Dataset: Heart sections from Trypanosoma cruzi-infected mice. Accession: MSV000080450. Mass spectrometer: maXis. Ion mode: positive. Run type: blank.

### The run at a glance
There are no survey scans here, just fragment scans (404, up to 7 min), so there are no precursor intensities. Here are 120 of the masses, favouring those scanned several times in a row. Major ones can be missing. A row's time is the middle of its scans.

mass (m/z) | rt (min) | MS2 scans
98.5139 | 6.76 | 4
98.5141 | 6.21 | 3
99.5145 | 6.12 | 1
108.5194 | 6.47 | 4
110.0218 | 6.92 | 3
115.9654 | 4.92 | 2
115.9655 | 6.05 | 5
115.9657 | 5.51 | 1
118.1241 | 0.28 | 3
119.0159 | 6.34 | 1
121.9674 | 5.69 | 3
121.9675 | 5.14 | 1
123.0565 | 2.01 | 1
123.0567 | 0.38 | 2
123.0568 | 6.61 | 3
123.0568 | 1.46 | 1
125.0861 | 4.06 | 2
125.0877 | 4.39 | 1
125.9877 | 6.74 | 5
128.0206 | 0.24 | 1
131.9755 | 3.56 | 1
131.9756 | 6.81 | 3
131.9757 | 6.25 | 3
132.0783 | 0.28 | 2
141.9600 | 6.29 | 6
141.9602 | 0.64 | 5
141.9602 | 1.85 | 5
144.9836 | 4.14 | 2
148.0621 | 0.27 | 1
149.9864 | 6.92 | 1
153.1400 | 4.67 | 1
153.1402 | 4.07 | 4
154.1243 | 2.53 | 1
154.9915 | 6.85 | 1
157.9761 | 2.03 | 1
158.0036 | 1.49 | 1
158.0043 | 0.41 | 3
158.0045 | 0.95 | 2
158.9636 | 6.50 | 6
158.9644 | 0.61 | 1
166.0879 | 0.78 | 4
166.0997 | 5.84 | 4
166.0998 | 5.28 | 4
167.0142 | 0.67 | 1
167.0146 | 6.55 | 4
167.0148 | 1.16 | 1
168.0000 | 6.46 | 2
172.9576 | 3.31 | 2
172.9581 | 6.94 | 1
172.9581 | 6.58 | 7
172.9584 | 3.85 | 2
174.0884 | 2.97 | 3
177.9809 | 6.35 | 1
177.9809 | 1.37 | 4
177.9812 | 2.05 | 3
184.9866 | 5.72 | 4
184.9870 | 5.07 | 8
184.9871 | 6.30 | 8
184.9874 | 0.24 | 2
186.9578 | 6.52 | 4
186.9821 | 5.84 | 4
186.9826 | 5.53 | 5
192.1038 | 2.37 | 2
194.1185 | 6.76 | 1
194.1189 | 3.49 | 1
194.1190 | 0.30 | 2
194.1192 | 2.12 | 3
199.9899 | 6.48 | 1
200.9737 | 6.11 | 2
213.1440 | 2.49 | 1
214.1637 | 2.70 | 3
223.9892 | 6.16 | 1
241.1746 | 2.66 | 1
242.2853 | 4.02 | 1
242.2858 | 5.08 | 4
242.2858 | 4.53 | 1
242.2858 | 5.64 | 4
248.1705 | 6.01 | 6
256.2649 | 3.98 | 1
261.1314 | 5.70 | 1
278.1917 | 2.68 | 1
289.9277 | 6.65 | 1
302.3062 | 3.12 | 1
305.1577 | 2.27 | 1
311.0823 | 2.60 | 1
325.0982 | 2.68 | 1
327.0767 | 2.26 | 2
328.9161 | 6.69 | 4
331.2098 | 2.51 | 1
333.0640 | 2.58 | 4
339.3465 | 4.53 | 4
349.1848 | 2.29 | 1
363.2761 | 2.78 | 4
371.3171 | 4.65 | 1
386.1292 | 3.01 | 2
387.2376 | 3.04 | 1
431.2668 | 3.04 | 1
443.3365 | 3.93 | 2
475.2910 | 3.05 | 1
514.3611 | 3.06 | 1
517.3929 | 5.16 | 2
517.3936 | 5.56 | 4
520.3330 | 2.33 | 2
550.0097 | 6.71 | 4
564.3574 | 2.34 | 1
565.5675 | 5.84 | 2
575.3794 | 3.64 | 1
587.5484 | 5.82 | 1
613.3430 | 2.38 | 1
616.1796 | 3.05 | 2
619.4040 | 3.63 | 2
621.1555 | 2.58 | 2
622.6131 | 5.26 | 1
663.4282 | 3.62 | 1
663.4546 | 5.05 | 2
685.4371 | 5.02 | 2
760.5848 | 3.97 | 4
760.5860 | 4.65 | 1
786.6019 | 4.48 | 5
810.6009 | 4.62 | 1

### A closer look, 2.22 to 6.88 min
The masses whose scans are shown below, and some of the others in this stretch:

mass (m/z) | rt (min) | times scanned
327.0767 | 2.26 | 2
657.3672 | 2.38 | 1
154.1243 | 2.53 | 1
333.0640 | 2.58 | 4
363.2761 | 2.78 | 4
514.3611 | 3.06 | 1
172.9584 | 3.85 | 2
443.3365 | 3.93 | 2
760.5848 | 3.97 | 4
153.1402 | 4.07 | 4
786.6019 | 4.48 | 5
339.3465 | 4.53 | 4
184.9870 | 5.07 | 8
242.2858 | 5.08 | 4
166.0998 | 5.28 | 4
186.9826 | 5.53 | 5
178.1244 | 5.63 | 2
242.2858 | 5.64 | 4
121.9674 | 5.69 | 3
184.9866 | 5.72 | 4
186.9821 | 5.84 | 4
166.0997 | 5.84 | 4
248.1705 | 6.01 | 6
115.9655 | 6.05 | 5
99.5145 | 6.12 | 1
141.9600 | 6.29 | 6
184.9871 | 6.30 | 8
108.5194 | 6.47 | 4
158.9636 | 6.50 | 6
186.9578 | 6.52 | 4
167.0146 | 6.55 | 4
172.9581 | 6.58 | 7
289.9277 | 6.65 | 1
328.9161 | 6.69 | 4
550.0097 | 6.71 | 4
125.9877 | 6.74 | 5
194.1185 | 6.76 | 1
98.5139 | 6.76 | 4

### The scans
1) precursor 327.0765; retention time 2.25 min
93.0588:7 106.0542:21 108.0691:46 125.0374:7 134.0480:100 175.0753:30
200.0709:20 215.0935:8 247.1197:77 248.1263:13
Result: Precursor loses SO3 to 247.1197. Formula candidates: C12H15N4O5S+ 0.47; C11H21O7P2+ 0.12.

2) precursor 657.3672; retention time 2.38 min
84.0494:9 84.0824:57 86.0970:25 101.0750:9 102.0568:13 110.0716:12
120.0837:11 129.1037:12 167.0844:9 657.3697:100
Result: No annotation.

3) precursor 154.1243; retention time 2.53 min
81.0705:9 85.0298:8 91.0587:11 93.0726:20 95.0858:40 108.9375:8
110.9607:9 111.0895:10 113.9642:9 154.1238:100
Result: Tentative composition C9H16NO+. May be an in-source fragment.

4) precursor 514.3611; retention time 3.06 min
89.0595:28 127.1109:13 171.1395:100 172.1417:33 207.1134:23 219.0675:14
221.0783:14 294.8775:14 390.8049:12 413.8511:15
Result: No annotation.

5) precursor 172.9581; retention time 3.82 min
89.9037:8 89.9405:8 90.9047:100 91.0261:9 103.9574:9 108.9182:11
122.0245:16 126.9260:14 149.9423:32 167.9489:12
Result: Likely inorganic or metal-containing ion.

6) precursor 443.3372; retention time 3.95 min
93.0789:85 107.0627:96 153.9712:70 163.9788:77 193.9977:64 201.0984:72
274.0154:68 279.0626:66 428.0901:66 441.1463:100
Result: Tentative composition C23H48NaO6+. Another ion of the same compound would help confirm this. Much of the strong signal is not assigned to this ion.

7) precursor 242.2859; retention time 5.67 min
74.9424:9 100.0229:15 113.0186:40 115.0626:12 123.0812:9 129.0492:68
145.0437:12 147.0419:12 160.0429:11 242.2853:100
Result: Tentative composition C16H36N+. A better scan would help confirm this. Much of the strong signal is not assigned to this ion.

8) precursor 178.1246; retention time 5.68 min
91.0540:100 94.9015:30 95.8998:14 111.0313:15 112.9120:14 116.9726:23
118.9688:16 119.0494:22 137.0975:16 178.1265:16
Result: Ion formula C11H16NO+; adduct and structure open. A better scan would help confirm this.

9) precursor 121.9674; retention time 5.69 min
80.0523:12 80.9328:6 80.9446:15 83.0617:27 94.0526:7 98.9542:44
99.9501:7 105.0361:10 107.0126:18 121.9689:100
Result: Likely inorganic or metal-containing ion. A better scan would help confirm this.

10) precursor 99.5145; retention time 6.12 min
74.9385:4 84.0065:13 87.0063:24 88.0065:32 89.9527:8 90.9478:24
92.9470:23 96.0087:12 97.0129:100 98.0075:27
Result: Unassigned.

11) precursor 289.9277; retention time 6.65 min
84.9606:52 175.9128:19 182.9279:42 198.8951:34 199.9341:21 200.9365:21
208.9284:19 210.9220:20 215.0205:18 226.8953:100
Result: No confident match or formula.

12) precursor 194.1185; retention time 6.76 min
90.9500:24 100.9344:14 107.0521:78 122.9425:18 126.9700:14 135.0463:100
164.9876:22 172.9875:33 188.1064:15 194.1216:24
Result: Tentative composition C11H16NO2+. A better scan would help confirm this. Much of the strong signal is not assigned to this ion.

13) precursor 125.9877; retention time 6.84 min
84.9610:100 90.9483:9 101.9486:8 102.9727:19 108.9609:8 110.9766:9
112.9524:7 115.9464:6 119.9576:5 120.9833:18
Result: Likely inorganic or metal-containing ion. A better scan would help confirm this.

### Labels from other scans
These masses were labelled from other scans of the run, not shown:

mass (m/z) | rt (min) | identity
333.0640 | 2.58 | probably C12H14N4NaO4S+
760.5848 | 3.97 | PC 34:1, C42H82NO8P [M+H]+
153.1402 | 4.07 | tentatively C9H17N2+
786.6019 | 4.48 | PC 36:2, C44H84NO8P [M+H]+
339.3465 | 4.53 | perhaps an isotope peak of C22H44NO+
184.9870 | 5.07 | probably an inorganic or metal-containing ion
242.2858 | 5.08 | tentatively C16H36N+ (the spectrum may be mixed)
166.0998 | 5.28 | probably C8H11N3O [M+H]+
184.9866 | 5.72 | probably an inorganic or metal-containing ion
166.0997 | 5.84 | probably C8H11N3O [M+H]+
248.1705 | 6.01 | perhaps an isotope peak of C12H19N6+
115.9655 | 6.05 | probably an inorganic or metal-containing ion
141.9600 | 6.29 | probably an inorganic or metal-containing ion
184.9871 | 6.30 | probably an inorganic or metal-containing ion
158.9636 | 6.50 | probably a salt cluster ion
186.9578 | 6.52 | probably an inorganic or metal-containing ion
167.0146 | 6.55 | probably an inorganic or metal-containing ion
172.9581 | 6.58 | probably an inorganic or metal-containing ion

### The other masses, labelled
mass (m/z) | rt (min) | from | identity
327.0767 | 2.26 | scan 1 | not assigned
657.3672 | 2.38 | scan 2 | not assigned
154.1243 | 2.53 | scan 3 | tentatively C9H16NO+
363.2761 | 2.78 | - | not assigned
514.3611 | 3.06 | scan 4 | not assigned
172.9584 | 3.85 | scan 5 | probably an inorganic or metal-containing ion
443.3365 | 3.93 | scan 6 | tentatively C23H48NaO6+ (the spectrum may be mixed)
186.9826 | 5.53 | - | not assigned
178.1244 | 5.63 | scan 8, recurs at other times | probably C11H16NO+ (perhaps background, or a peak's tail)
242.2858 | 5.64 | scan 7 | tentatively C16H36N+ (the spectrum may be mixed)
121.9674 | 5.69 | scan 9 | probably an inorganic or metal-containing ion
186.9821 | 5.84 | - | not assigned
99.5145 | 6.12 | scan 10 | not assigned
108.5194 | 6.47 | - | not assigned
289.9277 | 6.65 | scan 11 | not assigned
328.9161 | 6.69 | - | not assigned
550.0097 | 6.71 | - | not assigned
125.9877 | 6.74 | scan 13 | probably an inorganic or metal-containing ion
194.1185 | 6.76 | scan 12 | tentatively C11H16NO2+ (the spectrum may be mixed)
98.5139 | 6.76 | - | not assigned